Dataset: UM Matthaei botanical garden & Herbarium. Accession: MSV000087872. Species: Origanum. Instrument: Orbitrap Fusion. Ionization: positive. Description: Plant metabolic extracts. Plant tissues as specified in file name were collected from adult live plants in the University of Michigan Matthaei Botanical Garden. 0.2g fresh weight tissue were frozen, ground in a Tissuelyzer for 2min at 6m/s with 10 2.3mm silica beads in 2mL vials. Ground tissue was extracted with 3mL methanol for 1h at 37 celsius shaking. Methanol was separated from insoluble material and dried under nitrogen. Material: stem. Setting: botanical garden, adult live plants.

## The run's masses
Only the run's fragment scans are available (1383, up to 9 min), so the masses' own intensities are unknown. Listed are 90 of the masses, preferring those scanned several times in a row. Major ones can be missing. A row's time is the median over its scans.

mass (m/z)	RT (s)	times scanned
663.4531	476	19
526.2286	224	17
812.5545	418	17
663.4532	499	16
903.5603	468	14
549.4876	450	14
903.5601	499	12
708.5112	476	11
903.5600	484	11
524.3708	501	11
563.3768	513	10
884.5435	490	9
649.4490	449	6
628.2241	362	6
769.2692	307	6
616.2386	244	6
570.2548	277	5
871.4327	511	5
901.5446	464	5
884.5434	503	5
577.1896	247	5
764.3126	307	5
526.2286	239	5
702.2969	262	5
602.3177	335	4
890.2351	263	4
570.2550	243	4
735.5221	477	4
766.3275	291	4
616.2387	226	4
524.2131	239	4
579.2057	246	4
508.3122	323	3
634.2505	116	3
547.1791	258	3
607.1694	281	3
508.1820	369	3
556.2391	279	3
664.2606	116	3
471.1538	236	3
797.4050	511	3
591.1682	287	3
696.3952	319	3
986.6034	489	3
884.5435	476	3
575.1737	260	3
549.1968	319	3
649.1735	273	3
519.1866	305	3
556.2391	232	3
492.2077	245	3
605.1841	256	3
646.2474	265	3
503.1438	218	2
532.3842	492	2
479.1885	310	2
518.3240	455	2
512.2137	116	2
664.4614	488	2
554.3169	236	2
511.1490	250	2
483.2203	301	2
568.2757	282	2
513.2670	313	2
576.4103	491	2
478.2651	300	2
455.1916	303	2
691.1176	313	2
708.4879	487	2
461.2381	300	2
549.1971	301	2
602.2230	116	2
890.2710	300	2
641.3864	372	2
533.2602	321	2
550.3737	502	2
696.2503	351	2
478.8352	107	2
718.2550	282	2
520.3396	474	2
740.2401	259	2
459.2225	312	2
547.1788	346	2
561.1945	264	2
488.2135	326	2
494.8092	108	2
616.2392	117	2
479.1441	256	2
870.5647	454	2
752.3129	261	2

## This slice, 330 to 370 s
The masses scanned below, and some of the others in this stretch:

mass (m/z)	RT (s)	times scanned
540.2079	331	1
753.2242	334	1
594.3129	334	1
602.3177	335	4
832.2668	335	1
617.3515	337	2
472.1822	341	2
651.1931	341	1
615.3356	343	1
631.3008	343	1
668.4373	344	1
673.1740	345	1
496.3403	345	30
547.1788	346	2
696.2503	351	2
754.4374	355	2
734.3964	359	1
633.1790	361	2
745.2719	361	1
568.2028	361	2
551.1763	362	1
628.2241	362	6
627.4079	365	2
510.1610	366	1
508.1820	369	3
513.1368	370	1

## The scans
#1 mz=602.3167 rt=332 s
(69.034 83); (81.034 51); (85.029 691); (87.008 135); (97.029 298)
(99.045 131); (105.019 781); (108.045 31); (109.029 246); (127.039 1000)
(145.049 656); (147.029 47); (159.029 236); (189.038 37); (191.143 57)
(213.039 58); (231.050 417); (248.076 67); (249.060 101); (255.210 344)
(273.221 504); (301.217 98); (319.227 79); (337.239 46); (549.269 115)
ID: C29H48NO12+; most likely C29H44O12 as [M+NH4]+. No structure assigned.
Peaks:
m/z 549.269 C29H41O10+
m/z 337.239 C20H33O4+
m/z 319.227 C20H31O3+
m/z 301.217 C20H29O2+
m/z 273.221 C19H29O+
m/z 249.060 C9H13O8+
m/z 248.076 C9H14NO7+
m/z 231.050 C9H11O7+
m/z 191.143 C13H19O+
m/z 159.029 C6H7O5+
m/z 147.029 C5H7O5+
m/z 145.049 C6H9O4+
m/z 127.039 C6H7O3+
m/z 109.029 C6H5O2+
m/z 105.019 C3H5O4+
m/z 99.045 C5H7O2+
m/z 97.029 C5H5O2+
m/z 87.008 C3H3O3+
m/z 85.029 C4H5O2+
m/z 81.034 C5H5O+
m/z 69.034 C4H5O+

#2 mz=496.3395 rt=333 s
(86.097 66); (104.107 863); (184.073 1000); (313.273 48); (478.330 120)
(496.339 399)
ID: LPC 16:0, C24H50NO7P, [M+H]+; lysophosphatidylcholine by its class-specific fragments.
Peaks:
m/z 496.339 C24H51NO7P+ precursor
m/z 478.330 C24H49NO6P+
m/z 184.073 C5H15NO4P+
m/z 104.107 C5H14NO+
m/z 86.097 C5H12N+

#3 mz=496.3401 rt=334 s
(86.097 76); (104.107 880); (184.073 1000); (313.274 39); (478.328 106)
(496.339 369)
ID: [M+H]+ of LPC 16:0, C24H50NO7P (rule-based lipid annotation).
Peaks:
m/z 496.339 C24H51NO7P+ precursor
m/z 184.073 C5H15NO4P+
m/z 104.107 C5H14NO+
m/z 86.097 C5H12N+

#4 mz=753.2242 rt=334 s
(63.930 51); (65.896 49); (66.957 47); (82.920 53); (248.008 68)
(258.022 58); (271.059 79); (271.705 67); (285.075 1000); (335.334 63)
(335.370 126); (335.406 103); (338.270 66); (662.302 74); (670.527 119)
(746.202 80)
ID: Ion formula probably C34H41O19+.

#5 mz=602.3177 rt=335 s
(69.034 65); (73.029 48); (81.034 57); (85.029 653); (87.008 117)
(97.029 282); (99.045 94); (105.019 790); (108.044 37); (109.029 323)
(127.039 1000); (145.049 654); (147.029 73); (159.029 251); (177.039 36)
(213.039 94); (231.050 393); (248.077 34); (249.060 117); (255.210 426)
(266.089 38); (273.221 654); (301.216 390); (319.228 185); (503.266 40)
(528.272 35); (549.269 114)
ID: C29H48NO12+; most likely C29H44O12 as [M+NH4]+. No structure assigned.
Peaks:
m/z 549.269 C29H41O10+
m/z 503.266 C28H39O8+
m/z 319.228 C20H31O3+
m/z 301.216 C20H29O2+
m/z 273.221 C19H29O+
m/z 255.210 C19H27+
m/z 249.060 C9H13O8+
m/z 231.050 C9H11O7+
m/z 159.029 C6H7O5+
m/z 147.029 C5H7O5+
m/z 145.049 C6H9O4+
m/z 127.039 C6H7O3+
m/z 109.029 C6H5O2+
m/z 105.019 C3H5O4+
m/z 99.045 C5H7O2+
m/z 97.029 C5H5O2+
m/z 87.008 C3H3O3+
m/z 85.029 C4H5O2+
m/z 81.034 C5H5O+
m/z 73.029 C3H5O2+
m/z 69.034 C4H5O+

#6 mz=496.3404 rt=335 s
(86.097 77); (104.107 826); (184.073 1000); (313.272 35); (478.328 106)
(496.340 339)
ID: [M+H]+ of LPC 16:0, C24H50NO7P (rule-based lipid annotation).
Peaks:
m/z 496.340 C24H51NO7P+ precursor
m/z 184.073 C5H15NO4P+
m/z 104.107 C5H14NO+
m/z 86.097 C5H12N+

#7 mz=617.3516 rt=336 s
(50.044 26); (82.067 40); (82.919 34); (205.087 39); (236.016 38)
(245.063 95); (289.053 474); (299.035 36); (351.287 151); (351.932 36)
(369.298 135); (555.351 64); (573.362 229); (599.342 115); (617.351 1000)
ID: C29H54NaO12+; most likely C29H54O12 as [M+Na]+. No structure assigned.
Peaks:
m/z 617.351 C29H54NaO12+ precursor
m/z 599.342 C29H52NaO11+
m/z 573.362 C28H54NaO10+
m/z 555.351 C28H52NaO9+
m/z 369.298 C20H42NaO4+
m/z 351.287 C20H40NaO3+
m/z 289.053 C9H14NaO9+
m/z 245.063 C8H14NaO7+
m/z 205.087 C12H13O3+

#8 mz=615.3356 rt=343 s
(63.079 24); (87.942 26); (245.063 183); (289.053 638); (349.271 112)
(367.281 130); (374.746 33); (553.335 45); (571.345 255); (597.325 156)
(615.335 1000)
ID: C29H52NaO12+; most likely C29H52O12 as [M+Na]+. No structure assigned.
Peaks:
m/z 615.335 C29H52NaO12+ precursor
m/z 597.325 C29H50NaO11+
m/z 571.345 C28H52NaO10+
m/z 553.335 C28H50NaO9+
m/z 367.281 C20H40NaO4+
m/z 349.271 C20H38NaO3+
m/z 289.053 C9H14NaO9+
m/z 245.063 C8H14NaO7+

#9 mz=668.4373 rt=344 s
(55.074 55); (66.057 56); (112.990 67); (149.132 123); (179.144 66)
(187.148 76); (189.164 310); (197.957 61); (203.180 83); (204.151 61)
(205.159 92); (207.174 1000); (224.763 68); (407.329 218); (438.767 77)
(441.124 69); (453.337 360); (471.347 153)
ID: C36H62NO10+; most likely C36H58O10 as [M+NH4]+. No structure assigned. Likely class: Prenol lipids.
Peaks:
m/z 471.347 C30H47O4+
m/z 207.174 C14H23O+
m/z 205.159 C14H21O+
m/z 203.180 C15H23+
m/z 189.164 C14H21+
m/z 187.148 C14H19+
m/z 179.144 C12H19O+
m/z 149.132 C11H17+
Possible structures for C36H58O10 [M+NH4]+ (probability):
0.13 Pedunculoside, CC1CCC2(C(=O)OC3OC(CO)C(O)C(O)C3O)CCC3(C)C(=CCC4C5(C)CCC(O)C(C)(CO)C5CCC43C)C2C1(C)O
0.05 CC1(C)CCC2(C(=O)OC3OC(CO)C(O)C(O)C3O)CCC3(C)C(=CCC4C5(C)CC(O)C(O)C(C)(C)C5CCC43C)C2C1O
0.05 CC1(C)CCC2(C(=O)OC3OC(CO)C(O)C(O)C3O)CCC3(C)C(=CCC4C5(C)CCC(O)C(C)(CO)C5CCC43C)C2C1O
0.04 Rosamultin, CC1CCC2(C(=O)OC3OC(CO)C(O)C(O)C3O)CCC3(C)C(=CCC4C5(C)CC(O)C(O)C(C)(C)C5CCC43C)C2C1(C)O
0.73 other

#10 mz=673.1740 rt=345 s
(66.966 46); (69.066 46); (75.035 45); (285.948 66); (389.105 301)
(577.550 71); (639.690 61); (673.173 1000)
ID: Ion formula probably C30H34NaO16+.

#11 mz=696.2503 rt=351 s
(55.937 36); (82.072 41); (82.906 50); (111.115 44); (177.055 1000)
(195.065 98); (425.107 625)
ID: Ion formula probably C32H42NO16+.
Peaks:
m/z 425.107 C19H21O11+
m/z 195.065 C10H11O4+
m/z 177.055 C10H9O3+

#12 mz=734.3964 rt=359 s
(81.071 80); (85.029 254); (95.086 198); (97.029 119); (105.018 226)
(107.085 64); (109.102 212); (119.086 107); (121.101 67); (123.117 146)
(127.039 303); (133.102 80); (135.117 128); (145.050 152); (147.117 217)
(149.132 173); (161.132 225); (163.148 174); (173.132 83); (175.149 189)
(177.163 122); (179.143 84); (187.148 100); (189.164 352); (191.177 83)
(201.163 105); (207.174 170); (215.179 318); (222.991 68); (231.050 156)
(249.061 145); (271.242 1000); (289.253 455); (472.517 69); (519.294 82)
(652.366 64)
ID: C35H60NO15+; most likely C35H56O15 as [M+NH4]+. No structure assigned. Likely class: Prenol lipids.
Peaks:
m/z 289.253 C20H33O+
m/z 271.242 C20H31+
m/z 249.061 C9H13O8+
m/z 231.050 C9H11O7+
m/z 215.179 C16H23+
m/z 207.174 C14H23O+
m/z 189.164 C14H21+
m/z 187.148 C14H19+
m/z 179.143 C12H19O+
m/z 177.163 C13H21+
m/z 175.149 C13H19+
m/z 173.132 C13H17+
m/z 163.148 C12H19+
m/z 161.132 C12H17+
m/z 149.132 C11H17+
m/z 147.117 C11H15+
m/z 145.050 C6H9O4+
m/z 135.117 C10H15+
m/z 133.102 C10H13+
m/z 127.039 C6H7O3+
m/z 123.117 C9H15+
m/z 121.101 C9H13+
m/z 119.086 C9H11+
m/z 109.102 C8H13+
m/z 107.085 C8H11+
m/z 105.018 C3H5O4+
m/z 97.029 C5H5O2+
m/z 95.086 C7H11+
m/z 85.029 C4H5O2+
m/z 81.071 C6H9+

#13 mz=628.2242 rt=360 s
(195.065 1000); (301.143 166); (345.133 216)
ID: Ion formula probably C28H38NO15+.
Peaks:
m/z 345.133 C19H21O6+
m/z 301.143 C18H21O4+
m/z 195.065 C10H11O4+

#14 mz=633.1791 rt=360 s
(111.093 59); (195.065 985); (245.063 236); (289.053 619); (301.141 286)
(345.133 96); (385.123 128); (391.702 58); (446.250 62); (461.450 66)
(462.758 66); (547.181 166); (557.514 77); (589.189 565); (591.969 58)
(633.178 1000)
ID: C28H34NaO15+; most likely C28H34O15 as [M+Na]+. No structure assigned.
Peaks:
m/z 633.178 C28H34NaO15+ precursor
m/z 589.189 C27H34NaO13+
m/z 547.181 C25H32NaO12+
m/z 301.141 C16H22NaO4+
m/z 289.053 C9H14NaO9+
m/z 245.063 C8H14NaO7+
m/z 195.065 C10H11O4+

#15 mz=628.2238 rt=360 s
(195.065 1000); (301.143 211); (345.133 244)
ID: Elutes with scan 14, and the two masses fit one molecule, C28H34O15, as [M+Na]+ there and [M+NH4]+ here. That would make the ion C28H38NO15+.
Peaks:
m/z 345.133 C19H21O6+
m/z 301.143 C18H21O4+
m/z 195.065 C10H11O4+

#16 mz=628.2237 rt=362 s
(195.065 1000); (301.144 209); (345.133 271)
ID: Elutes with scan 14, and the two masses fit one molecule, C28H34O15, as [M+Na]+ there and [M+NH4]+ here. That would make the ion C28H38NO15+.
Peaks:
m/z 345.133 C19H21O6+
m/z 301.144 C18H21O4+
m/z 195.065 C10H11O4+

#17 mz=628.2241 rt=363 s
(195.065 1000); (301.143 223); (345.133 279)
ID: Comes out with scan 14, and the two masses fit one molecule, C28H34O15, as [M+Na]+ there and [M+NH4]+ here. That would make the ion C28H38NO15+.
Peaks:
m/z 345.133 C19H21O6+
m/z 301.143 C18H21O4+
m/z 195.065 C10H11O4+

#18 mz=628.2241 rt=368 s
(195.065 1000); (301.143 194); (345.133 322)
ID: Comes out with scan 14, and together they fit one molecule, C28H34O15, as [M+Na]+ there and [M+NH4]+ here. So this ion is probably C28H38NO15+.
Peaks:
m/z 345.133 C19H21O6+
m/z 195.065 C10H11O4+

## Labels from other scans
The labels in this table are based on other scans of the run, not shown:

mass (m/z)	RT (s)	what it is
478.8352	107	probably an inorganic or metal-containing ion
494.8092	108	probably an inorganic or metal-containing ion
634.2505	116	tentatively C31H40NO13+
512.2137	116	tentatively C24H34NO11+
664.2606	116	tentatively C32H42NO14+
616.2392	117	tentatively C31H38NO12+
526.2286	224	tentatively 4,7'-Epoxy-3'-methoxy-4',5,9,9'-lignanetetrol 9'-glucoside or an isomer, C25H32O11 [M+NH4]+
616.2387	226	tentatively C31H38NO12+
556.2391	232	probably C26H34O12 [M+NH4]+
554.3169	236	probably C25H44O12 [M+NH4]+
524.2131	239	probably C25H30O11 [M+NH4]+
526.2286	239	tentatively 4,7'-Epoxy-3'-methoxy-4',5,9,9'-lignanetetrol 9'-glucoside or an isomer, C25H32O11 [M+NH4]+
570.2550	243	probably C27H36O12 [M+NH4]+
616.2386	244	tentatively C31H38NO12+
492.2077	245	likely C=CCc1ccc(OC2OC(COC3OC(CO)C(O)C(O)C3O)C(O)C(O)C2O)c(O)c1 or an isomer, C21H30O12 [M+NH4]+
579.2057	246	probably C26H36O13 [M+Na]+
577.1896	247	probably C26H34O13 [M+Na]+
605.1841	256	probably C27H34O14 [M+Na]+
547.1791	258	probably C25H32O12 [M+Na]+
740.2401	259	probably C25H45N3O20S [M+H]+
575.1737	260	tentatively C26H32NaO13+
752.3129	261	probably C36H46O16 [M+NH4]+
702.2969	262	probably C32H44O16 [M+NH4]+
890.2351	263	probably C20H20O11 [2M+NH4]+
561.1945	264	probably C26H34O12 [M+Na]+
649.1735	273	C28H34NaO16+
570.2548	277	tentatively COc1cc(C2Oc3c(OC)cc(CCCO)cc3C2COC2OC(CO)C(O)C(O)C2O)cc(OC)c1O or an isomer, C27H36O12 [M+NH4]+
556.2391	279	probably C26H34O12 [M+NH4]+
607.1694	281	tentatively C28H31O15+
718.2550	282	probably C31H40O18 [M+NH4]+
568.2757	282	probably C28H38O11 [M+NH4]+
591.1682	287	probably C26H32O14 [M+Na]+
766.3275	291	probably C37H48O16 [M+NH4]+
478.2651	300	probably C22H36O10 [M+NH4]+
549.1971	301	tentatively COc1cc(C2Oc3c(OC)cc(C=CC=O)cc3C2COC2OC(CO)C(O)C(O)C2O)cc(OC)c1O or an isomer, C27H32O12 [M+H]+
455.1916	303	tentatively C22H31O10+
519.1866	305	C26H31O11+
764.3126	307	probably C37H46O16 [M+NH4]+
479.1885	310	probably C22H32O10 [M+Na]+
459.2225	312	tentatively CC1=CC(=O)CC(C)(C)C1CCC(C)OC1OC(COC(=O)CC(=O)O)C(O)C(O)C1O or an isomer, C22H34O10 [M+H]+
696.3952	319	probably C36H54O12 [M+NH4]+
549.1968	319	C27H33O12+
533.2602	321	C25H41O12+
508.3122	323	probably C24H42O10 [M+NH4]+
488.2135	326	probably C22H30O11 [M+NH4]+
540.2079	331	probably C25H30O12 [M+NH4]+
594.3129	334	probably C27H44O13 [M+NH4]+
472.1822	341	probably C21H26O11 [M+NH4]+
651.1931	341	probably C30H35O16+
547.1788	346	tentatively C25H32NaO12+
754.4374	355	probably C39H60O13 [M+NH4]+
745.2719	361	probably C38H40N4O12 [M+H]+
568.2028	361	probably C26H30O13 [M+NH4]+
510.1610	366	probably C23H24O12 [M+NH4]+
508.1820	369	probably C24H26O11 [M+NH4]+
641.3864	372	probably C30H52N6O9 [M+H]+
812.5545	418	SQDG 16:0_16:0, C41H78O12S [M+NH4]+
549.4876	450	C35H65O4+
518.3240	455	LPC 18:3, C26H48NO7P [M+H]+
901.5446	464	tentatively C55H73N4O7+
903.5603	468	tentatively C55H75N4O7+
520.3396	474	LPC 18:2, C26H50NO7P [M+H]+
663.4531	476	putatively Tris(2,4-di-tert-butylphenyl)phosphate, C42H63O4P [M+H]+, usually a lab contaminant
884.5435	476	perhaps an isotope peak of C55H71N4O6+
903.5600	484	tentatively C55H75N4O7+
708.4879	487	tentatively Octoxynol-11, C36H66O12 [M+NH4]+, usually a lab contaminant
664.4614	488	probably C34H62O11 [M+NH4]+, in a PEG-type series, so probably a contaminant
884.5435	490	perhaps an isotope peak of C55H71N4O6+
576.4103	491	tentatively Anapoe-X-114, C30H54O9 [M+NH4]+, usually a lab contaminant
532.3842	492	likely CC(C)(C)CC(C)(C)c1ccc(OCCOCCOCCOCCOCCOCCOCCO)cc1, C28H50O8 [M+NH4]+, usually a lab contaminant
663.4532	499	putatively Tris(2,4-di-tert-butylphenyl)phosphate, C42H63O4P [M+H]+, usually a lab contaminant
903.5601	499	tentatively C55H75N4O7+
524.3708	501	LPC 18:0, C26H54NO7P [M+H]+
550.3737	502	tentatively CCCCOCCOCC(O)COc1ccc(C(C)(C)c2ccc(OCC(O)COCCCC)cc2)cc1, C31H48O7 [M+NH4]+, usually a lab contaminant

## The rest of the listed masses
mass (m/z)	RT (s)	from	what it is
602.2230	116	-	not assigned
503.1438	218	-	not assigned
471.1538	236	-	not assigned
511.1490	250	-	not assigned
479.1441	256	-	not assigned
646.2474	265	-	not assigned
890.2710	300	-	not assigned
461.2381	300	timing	probably [M+H]+ of the molecule that gives 478.2651 (C22H36O10)
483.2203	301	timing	probably [M+Na]+ of the molecule that gives 478.2651 (C22H36O10)
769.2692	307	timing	probably [M+Na]+ of the molecule that gives 764.3126 (C37H46O16)
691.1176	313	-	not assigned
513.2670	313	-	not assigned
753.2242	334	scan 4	tentatively C34H41O19+
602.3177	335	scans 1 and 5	probably C29H44O12 [M+NH4]+
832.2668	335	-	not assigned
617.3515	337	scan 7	probably C29H54O12 [M+Na]+
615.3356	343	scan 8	probably C29H52O12 [M+Na]+
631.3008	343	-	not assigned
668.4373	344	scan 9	probably C36H58O10 [M+NH4]+
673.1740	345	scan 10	tentatively C30H34NaO16+
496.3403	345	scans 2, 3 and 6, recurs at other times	LPC 16:0, C24H50NO7P [M+H]+ (perhaps background, or a peak's tail)
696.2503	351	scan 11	tentatively C32H42NO16+
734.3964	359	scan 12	probably C35H56O15 [M+NH4]+
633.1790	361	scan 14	probably C28H34O15 [M+Na]+
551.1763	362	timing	probably [M+H]+ of the molecule that gives 568.2028 (C26H30O13)
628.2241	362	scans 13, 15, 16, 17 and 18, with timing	probably [M+NH4]+ of the molecule that gives 633.1790 (C28H34O15)
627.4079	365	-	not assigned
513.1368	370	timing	probably [M+Na]+ of the molecule that gives 508.1820 (C24H26O11)
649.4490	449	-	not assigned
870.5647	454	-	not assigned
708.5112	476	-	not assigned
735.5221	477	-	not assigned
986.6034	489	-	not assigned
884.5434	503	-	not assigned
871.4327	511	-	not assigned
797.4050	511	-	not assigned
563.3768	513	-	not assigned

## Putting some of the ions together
- At 300 s, 3 masses probably come from one molecule, C22H36O10: 478.2651 [M+NH4]+, 461.2381 [M+H]+ and 483.2203 [M+Na]+.
- At 307 s, 2 masses probably come from one molecule, C37H46O16: 764.3126 [M+NH4]+ and 769.2692 [M+Na]+.
- At 361 s, 2 masses probably come from one molecule, C28H34O15: 633.1790 [M+Na]+ and 628.2241 [M+NH4]+.
- At 361 s, 2 masses probably come from one molecule, C26H30O13: 568.2028 [M+NH4]+ and 551.1763 [M+H]+.
- At 369 s, 2 masses probably come from one molecule, C24H26O11: 508.1820 [M+NH4]+ and 513.1368 [M+Na]+.